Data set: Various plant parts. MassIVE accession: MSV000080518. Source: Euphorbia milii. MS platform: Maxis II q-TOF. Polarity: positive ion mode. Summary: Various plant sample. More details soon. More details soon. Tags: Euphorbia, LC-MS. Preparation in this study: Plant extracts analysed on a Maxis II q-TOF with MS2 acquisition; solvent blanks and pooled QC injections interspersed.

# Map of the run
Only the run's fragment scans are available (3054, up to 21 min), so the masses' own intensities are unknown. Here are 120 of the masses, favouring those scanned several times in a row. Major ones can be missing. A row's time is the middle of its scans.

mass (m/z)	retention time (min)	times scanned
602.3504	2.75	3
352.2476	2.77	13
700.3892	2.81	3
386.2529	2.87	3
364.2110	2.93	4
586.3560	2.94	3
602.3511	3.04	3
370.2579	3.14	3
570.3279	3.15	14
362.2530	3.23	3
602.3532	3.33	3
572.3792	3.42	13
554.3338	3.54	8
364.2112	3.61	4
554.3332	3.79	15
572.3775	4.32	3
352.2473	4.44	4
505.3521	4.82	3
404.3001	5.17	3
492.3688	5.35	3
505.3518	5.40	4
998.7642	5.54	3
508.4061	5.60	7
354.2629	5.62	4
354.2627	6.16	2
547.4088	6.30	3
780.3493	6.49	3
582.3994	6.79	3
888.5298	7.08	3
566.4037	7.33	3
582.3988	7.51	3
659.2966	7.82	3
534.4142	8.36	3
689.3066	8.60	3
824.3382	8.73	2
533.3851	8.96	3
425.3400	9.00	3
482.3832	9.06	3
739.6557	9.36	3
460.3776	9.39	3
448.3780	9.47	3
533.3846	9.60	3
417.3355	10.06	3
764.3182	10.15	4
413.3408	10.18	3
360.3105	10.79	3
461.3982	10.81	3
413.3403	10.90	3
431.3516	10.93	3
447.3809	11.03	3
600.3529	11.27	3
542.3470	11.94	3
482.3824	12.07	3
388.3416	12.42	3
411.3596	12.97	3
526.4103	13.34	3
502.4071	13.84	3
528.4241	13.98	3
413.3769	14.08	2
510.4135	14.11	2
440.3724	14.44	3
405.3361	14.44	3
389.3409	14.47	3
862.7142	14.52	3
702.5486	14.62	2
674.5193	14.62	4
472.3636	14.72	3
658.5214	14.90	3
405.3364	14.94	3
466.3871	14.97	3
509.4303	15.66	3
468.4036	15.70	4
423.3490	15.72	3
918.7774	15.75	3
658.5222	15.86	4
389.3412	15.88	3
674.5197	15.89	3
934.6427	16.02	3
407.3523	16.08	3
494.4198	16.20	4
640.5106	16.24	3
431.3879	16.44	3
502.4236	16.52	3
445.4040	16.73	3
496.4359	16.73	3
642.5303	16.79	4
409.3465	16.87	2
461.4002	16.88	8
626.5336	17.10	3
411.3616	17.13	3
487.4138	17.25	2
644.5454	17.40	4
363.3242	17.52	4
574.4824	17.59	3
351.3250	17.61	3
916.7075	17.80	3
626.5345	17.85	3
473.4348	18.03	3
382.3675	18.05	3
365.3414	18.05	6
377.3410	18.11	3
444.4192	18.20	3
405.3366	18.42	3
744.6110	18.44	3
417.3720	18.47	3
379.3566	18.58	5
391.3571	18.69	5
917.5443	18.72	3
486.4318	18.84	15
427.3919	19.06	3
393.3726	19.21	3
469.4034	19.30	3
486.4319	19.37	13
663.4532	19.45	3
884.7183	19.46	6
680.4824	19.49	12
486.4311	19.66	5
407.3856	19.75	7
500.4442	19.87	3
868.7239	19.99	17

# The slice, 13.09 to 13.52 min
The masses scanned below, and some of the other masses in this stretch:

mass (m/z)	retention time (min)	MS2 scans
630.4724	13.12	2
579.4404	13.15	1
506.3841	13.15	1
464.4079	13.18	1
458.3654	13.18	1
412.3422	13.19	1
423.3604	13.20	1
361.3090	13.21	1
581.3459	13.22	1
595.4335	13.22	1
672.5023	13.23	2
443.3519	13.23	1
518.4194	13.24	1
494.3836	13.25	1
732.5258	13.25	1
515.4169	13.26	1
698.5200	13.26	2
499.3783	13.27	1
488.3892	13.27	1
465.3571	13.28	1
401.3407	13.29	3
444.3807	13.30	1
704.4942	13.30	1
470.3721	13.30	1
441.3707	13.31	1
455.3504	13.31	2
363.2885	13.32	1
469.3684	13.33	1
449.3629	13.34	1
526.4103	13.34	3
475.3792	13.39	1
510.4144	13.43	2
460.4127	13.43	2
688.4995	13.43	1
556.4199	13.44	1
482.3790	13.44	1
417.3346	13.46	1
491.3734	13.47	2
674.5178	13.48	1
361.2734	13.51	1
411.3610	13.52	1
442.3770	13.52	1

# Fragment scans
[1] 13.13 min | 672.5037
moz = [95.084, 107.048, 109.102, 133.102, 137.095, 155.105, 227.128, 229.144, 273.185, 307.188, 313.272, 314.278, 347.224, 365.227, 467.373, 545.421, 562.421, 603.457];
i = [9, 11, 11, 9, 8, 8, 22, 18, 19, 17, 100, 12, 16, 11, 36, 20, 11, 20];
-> Tentative formulas, best first: C37H70NO9+ 0.23. By mass alone: 109.102 C8H13+.

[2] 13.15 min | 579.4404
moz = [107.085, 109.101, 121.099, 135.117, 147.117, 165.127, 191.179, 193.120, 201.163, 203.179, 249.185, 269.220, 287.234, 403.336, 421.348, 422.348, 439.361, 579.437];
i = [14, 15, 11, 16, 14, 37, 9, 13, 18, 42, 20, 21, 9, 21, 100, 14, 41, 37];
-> By mass alone: 135.117 C10H15+.

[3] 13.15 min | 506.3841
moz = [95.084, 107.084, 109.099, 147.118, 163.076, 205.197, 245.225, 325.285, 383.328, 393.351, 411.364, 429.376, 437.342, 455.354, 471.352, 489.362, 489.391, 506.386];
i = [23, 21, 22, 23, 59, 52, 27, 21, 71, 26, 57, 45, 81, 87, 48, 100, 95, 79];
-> Ion formula probably C30H52NO5+. (p = 0.57).
Fragment ions:
95.084: C7H11+
107.084: C8H11+
109.099: C8H13+
147.118: C11H15+
163.076: C10H11O2+
245.225: C18H29+
325.285: C24H37+ loss of C6H15NO5
383.328: C27H43O+ loss of C3H9NO4
393.351: C29H45+
411.364: C29H47O+ loss of CH5NO4
429.376: C29H49O2+ loss of CH3NO3
489.362: C30H49O5+ loss of NH3
506.386: C30H52NO5+ precursor

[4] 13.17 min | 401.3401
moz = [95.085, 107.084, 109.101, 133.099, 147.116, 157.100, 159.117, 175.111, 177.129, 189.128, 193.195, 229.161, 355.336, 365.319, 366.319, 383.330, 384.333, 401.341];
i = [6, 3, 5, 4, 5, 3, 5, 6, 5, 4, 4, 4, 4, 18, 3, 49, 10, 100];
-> Composition C27H45O2+; not identified further. (p = 0.98). Likely class: Steroids and steroid derivatives.
Fragment ions:
95.085: C7H11+
107.084: C8H11+
109.101: C8H13+
147.116: C11H15+
157.100: C12H13+
159.117: C12H15+
175.111: C12H15O+
177.129: C12H17O+
189.128: C13H17O+
193.195: C14H25+
355.336: C26H43+ loss of CH2O2
365.319: C27H41+ loss of 2 H2O
383.330: C27H43O+ loss of H2O
401.341: C27H45O2+ precursor

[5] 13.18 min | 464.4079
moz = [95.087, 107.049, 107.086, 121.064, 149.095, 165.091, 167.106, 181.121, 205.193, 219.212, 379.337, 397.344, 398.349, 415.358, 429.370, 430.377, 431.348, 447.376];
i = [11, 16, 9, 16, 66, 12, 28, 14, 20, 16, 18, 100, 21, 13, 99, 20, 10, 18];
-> Ion formula probably C29H54NO3+. (p = 0.57).
Fragment ions:
95.087: C7H11+
107.049: C7H7O+
107.086: C8H11+
121.064: C8H9O+
149.095: C10H13O+
165.091: C10H13O2+
167.106: C10H15O2+
181.121: C11H17O2+
205.193: C15H25+
219.212: C16H27+
379.337: C28H43+
397.344: C28H45O+
415.358: C28H47O2+
429.370: C29H49O2+ loss of H2O + NH3

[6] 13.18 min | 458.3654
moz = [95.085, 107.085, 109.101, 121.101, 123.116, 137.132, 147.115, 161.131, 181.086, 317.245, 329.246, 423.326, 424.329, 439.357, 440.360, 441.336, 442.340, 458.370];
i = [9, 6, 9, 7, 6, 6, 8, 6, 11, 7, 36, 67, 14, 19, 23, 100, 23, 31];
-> Tentative formulas, best first: C29H48NO3+ 0.71. If C29H48NO3+: fragment formulas: 441.336 C29H45O3+, 423.326 C29H43O2+, 329.246 C22H33O2+, 317.245 C21H33O2+, 181.086 C10H13O3+, 147.115 C11H15+, 137.132 C10H17+, 123.116 C9H15+, 109.101 C8H13+, 107.085 C8H11+, 95.085 C7H11+. Mass differences fit NH3 to 441.336, H2O + NH3 to 423.326.

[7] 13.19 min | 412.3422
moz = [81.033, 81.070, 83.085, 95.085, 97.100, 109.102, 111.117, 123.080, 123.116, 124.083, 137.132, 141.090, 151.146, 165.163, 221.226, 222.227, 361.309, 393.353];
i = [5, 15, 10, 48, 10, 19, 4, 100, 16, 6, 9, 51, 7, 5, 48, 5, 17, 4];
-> Likely formula C24H42O4 ([M+NH4]+, ion C24H46NO4+). (p = 0.98).
Fragment ions:
81.033: C5H5O+
81.070: C6H9+
83.085: C6H11+
95.085: C7H11+
97.100: C7H13+
109.102: C8H13+
123.080: C8H11O+
123.116: C9H15+
137.132: C10H17+
141.090: C8H13O2+
165.163: C12H21+
221.226: C16H29+ loss of C8H17NO4

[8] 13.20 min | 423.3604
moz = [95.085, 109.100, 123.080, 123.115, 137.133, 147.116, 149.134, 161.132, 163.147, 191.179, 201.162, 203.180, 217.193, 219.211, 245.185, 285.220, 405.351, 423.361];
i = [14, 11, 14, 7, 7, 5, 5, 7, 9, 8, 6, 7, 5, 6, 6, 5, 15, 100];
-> Ion formula probably C30H47O+. (p = 0.57).
Fragment ions:
95.085: C7H11+
109.100: C8H13+
123.080: C8H11O+
123.115: C9H15+
137.133: C10H17+
147.116: C11H15+
163.147: C12H19+
191.179: C14H23+
201.162: C15H21+
203.180: C15H23+
217.193: C16H25+
219.211: C16H27+
285.220: C20H29O+ loss of C10H18
405.351: C30H45+ loss of H2O
423.361: C30H47O+ precursor

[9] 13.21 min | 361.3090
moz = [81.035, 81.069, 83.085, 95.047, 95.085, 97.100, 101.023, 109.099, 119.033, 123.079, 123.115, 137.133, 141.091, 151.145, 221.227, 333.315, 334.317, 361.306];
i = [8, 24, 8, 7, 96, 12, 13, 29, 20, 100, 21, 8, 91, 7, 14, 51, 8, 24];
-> Ion formula probably C24H41O2+. (p = 0.66).
Fragment ions:
81.035: C5H5O+
81.069: C6H9+
83.085: C6H11+
95.047: C6H7O+
95.085: C7H11+
97.100: C7H13+
109.099: C8H13+
123.079: C8H11O+
123.115: C9H15+
137.133: C10H17+
141.091: C8H13O2+
221.227: C16H29+ loss of C8H12O2
333.315: C23H41O+ loss of CO
361.306: C24H41O2+ precursor
Structure candidates for C24H40O2 [M+H]+, most likely first:
5beta-Cholanic acid, CC(CCC(=O)O)C1CCC2C3CCC4CCCCC4(C)C3CCC12C (23%)
none of these (77%)

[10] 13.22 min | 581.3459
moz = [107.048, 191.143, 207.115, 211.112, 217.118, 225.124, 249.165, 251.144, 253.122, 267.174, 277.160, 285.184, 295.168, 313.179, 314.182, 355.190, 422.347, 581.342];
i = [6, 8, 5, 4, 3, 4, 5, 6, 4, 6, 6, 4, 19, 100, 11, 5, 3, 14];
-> Tentative formulas, best first: C33H50NaO7+ 0.17.

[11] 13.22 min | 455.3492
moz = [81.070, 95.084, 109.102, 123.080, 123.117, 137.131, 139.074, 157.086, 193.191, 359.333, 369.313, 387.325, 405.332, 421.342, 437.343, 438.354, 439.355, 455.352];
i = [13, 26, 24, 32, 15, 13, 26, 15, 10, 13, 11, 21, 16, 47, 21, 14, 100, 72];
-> Ion formula probably C30H47O3+. (p = 0.86).
Fragment ions:
81.070: C6H9+
95.084: C7H11+
109.102: C8H13+
123.080: C8H11O+
123.117: C9H15+
137.131: C10H17+
139.074: C8H11O2+
157.086: C8H13O3+
359.333: C25H43O+ loss of C5H4O2
369.313: C26H41O+ loss of C4H6O2
387.325: C26H43O2+ loss of C4H4O
405.332: C26H45O3+ loss of C4H2
437.343: C30H45O2+ loss of H2O
455.352: C30H47O3+ precursor

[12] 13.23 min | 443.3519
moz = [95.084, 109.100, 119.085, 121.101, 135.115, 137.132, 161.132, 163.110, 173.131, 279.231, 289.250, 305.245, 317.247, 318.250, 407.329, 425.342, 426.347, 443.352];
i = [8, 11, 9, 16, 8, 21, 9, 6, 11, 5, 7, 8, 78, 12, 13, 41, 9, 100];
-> Composition C29H47O3+; not identified further. (p = 0.99).
Fragment ions:
95.084: C7H11+
109.100: C8H13+
119.085: C9H11+
135.115: C10H15+
137.132: C10H17+
163.110: C11H15O+
173.131: C13H17+
279.231: C18H31O2+ loss of C11H16O
289.250: C20H33O+ loss of C9H14O2
305.245: C20H33O2+ loss of C9H14O
317.247: C21H33O2+ loss of C8H14O
407.329: C29H43O+ loss of 2 H2O
425.342: C29H45O2+ loss of H2O
443.352: C29H47O3+ precursor

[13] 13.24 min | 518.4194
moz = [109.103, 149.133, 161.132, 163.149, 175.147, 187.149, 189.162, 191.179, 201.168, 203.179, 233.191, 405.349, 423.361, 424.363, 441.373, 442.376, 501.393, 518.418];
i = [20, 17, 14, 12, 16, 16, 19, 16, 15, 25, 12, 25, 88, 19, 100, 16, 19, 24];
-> Likely formula C32H52O4 ([M+NH4]+, ion C32H56NO4+). (p = 0.96).
Fragment ions:
163.149: C12H19+
175.147: C13H19+
187.149: C14H19+
189.162: C14H21+
191.179: C14H23+
203.179: C15H23+
233.191: C16H25O+
405.349: C30H45+
423.361: C30H47O+
441.373: C30H49O2+ loss of C2H7NO2
501.393: C32H53O4+ loss of NH3
518.418: C32H56NO4+ precursor

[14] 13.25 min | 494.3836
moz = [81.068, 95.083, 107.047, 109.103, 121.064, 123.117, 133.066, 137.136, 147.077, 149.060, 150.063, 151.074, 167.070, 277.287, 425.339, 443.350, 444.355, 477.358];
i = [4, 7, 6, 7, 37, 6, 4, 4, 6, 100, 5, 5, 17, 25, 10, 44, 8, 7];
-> Ion formula probably C29H52NO5+. (p = 0.56).
Fragment ions:
95.083: C7H11+
107.047: C7H7O+
121.064: C8H9O+
123.117: C9H15+
133.066: C9H9O+
149.060: C9H9O2+
151.074: C9H11O2+
167.070: C9H11O3+
277.287: C20H37+
477.358: C29H49O5+ loss of NH3

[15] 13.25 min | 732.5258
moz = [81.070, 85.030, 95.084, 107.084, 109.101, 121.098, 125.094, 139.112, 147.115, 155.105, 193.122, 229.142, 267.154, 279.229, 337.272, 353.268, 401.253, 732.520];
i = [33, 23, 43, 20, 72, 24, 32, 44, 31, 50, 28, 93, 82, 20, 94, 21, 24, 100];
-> By mass alone: 85.030 C4H5O2+.

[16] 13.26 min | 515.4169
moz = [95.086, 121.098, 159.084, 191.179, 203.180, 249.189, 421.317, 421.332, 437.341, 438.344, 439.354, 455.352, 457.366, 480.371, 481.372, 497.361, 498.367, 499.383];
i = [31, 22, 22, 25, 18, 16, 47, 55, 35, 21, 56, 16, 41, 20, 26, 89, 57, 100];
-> By mass alone: 95.086 C7H11+.

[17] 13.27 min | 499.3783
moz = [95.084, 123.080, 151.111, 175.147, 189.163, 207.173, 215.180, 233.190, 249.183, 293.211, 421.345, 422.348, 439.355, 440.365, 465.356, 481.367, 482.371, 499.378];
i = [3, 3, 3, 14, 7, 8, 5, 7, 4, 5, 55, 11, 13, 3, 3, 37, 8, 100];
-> Composition C32H51O4+; not identified further. (p = 0.99).
Fragment ions:
95.084: C7H11+
123.080: C8H11O+
151.111: C10H15O+
175.147: C13H19+
189.163: C14H21+
207.173: C14H23O+
215.180: C16H23+
233.190: C16H25O+
249.183: C16H25O2+
293.211: C18H29O3+
421.345: C30H45O+ loss of C2H6O3
439.355: C30H47O2+ loss of C2H4O2
481.367: C32H49O3+ loss of H2O
499.378: C32H51O4+ precursor

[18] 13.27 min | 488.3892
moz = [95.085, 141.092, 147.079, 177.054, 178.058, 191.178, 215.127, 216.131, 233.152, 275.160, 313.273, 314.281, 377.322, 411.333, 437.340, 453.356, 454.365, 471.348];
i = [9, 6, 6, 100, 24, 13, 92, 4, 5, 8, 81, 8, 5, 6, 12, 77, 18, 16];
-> Ion formula probably C27H54NO6+.
Fragment ions:
95.085: C7H11+
141.092: C8H13O2+
147.079: C10H11O+
177.054: C10H9O3+
191.178: C14H23+
215.127: C11H19O4+
233.152: C15H21O2+
313.273: C19H37O3+ loss of C8H17NO3
377.322: C21H45O5+ loss of C6H9NO
453.356: C27H49O5+ loss of H2O + NH3

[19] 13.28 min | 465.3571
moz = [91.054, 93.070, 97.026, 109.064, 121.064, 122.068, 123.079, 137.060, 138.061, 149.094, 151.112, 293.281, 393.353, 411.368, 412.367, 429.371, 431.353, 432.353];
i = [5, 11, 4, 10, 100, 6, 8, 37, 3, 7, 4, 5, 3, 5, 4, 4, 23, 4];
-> Ion formula probably C28H49O5+. (p = 0.54).
Fragment ions:
91.054: C7H7+
93.070: C7H9+
109.064: C7H9O+
121.064: C8H9O+
123.079: C8H11O+
137.060: C8H9O2+
149.094: C10H13O+
293.281: C20H37O+ loss of C8H12O4

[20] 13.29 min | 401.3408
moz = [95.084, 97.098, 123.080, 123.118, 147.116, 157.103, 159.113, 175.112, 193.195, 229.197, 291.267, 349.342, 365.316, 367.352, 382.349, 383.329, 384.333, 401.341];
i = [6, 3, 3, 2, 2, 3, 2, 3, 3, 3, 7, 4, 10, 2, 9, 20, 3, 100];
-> Composition C27H45O2+; not identified further. (p = 1.00).
Fragment ions:
95.084: C7H11+
123.080: C8H11O+
123.118: C9H15+
147.116: C11H15+
157.103: C12H13+
175.112: C12H15O+
193.195: C14H25+
229.197: C17H25+ loss of C10H20O2
291.267: C20H35O+ loss of C7H10O
365.316: C27H41+ loss of 2 H2O
383.329: C27H43O+ loss of H2O
401.341: C27H45O2+ precursor
Structure candidates for C27H44O2 [M+H]+, most likely first:
alfacalcidol, C=C1C(=CC=C2CCCC3(C)C2CCC3C(C)CCCC(C)C)CC(O)CC1O (9%)
7-Oxocholesterol, CC(C)CCCC(C)C1CCC2C3C(=O)C=C4CC(O)CCC4(C)C3CCC12C (4%)
none of these (87%)

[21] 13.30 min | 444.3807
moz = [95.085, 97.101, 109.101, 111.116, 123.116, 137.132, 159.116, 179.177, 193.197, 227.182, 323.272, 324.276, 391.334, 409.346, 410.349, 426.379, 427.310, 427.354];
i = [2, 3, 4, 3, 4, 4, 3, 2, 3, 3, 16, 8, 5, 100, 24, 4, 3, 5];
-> Likely formula C29H46O2 ([M+NH4]+, ion C29H50NO2+). (p = 0.90).
Fragment ions:
137.132: C10H17+
391.334: C29H43+ loss of 2 H2O + NH3
409.346: C29H45O+ loss of H2O + NH3
427.354: C29H47O2+ loss of NH3

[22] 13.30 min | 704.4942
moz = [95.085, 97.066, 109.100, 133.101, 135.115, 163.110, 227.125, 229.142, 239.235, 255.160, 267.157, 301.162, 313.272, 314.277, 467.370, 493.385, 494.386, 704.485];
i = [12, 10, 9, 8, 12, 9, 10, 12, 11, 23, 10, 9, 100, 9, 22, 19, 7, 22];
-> Ion formula probably C37H70NO11+. This scan alone may not settle the call. (p = 0.69).
Fragment ions:
95.085: C7H11+
97.066: C6H9O+
109.100: C8H13+
135.115: C10H15+
163.110: C11H15O+
227.125: C12H19O4+
229.142: C12H21O4+
239.235: C16H31O+
255.160: C14H23O4+
267.157: C15H23O4+
301.162: C15H25O6+
313.272: C19H37O3+
467.370: C28H51O5+
493.385: C30H53O5+
704.485: C37H70NO11+ precursor

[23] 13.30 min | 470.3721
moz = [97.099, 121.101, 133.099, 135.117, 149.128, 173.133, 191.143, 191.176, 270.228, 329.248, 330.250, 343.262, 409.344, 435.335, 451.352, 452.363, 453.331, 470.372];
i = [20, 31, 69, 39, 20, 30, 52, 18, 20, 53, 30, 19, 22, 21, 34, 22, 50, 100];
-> Tentative formulas, best first: C29H48N3O2+ 0.37. Mass differences fit H2O to 452.363, H2O + NH3 to 435.335.

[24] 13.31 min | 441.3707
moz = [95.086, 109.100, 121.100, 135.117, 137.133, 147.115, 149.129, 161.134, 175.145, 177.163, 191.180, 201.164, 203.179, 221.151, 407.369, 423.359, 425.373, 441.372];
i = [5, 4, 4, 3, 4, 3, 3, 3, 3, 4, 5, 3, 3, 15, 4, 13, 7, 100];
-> Composition C30H49O2+; not identified further. (p = 1.00).
Fragment ions:
95.086: C7H11+
109.100: C8H13+
135.117: C10H15+
137.133: C10H17+
147.115: C11H15+
177.163: C13H21+
191.180: C14H23+
201.164: C15H21+
203.179: C15H23+
221.151: C14H21O2+
423.359: C30H47O+ loss of H2O
441.372: C30H49O2+ precursor

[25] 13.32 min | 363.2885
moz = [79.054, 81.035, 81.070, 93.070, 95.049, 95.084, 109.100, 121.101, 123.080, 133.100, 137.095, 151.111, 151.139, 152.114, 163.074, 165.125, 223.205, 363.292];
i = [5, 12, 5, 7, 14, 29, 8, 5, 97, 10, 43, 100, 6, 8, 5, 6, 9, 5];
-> Ion formula probably C23H39O3+. (p = 0.86).
Fragment ions:
79.054: C6H7+
81.035: C5H5O+
81.070: C6H9+
93.070: C7H9+
95.049: C6H7O+
95.084: C7H11+
109.100: C8H13+
123.080: C8H11O+
137.095: C9H13O+
151.111: C10H15O+
163.074: C10H11O2+
165.125: C11H17O+ loss of C12H22O2
223.205: C15H27O+ loss of C8H12O2
363.292: C23H39O3+ precursor

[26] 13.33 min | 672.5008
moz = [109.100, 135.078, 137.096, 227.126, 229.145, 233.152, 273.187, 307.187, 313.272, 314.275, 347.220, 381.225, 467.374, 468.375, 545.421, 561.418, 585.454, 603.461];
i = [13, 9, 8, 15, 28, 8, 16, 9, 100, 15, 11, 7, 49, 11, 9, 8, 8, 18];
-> Tentative formulas, best first: C37H71NO7P+ 0.13.

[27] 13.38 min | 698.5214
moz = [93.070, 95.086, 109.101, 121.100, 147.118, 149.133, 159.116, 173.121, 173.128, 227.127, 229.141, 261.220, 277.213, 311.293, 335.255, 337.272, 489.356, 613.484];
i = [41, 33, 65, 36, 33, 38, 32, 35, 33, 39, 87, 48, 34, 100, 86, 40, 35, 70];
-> By mass alone: 95.086 C7H11+.

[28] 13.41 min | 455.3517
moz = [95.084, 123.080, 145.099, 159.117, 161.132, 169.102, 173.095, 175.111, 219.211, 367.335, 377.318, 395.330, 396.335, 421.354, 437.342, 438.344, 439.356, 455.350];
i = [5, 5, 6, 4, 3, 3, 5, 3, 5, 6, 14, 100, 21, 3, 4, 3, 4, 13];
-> Composition C30H47O3+; not identified further. (p = 0.96).
Fragment ions:
95.084: C7H11+
123.080: C8H11O+
145.099: C11H13+
173.095: C12H13O+
219.211: C16H27+
367.335: C27H43+ loss of C3H4O3
377.318: C28H41+ loss of C2H6O3
395.330: C28H43O+ loss of C2H4O2
455.350: C30H47O3+ precursor

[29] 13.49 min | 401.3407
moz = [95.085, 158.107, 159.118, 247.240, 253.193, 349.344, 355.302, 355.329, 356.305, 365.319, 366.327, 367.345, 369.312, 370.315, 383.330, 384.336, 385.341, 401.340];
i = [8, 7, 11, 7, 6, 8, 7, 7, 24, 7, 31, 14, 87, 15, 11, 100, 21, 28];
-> Composition C27H45O2+; not identified further. (p = 1.00).
Fragment ions:
95.085: C7H11+
159.118: C12H15+
247.240: C18H31+ loss of C9H14O2
355.302: C25H39O+ loss of C2H6O
365.319: C27H41+ loss of 2 H2O
369.312: C26H41O+ loss of CH4O
383.330: C27H43O+ loss of H2O
401.340: C27H45O2+ precursor

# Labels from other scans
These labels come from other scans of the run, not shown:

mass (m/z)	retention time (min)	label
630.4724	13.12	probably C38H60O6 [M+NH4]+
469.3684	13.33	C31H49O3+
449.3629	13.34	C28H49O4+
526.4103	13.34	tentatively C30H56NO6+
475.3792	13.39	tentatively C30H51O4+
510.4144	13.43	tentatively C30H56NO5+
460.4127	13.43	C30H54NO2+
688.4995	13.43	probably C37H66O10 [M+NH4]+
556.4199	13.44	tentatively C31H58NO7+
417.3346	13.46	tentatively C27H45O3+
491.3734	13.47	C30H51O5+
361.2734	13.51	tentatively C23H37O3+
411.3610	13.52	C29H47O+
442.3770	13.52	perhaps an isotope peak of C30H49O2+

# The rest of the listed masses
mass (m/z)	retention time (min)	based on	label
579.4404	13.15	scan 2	unassigned
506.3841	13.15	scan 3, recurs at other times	tentatively C30H52NO5+ (perhaps background, or a peak's tail)
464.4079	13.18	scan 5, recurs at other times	tentatively C29H54NO3+ (perhaps background, or a peak's tail)
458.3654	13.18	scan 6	unassigned
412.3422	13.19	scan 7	probably C24H42O4 [M+NH4]+
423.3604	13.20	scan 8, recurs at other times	tentatively C30H47O+ (perhaps background, or a peak's tail)
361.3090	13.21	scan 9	tentatively C24H41O2+
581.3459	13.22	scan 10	unassigned
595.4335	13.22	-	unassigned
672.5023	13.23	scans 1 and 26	unassigned
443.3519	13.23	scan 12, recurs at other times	C29H47O3+ (perhaps background, or a peak's tail)
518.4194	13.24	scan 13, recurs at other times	probably C32H52O4 [M+NH4]+ (perhaps background, or a peak's tail)
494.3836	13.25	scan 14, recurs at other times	tentatively C29H52NO5+ (perhaps background, or a peak's tail)
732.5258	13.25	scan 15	unassigned
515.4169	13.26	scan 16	unassigned
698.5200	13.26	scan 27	unassigned
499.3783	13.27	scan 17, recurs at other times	C32H51O4+ (perhaps background, or a peak's tail)
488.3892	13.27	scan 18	tentatively C27H54NO6+
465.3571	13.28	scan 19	tentatively C28H49O5+
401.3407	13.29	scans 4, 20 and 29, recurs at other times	C27H45O2+ (perhaps background, or a peak's tail)
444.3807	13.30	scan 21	probably C29H46O2 [M+NH4]+
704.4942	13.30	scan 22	tentatively C37H70NO11+
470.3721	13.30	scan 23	unassigned
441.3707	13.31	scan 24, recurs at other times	C30H49O2+ (perhaps background, or a peak's tail)
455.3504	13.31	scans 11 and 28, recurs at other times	tentatively C30H47O3+ (perhaps background, or a peak's tail)
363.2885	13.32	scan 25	tentatively C23H39O3+
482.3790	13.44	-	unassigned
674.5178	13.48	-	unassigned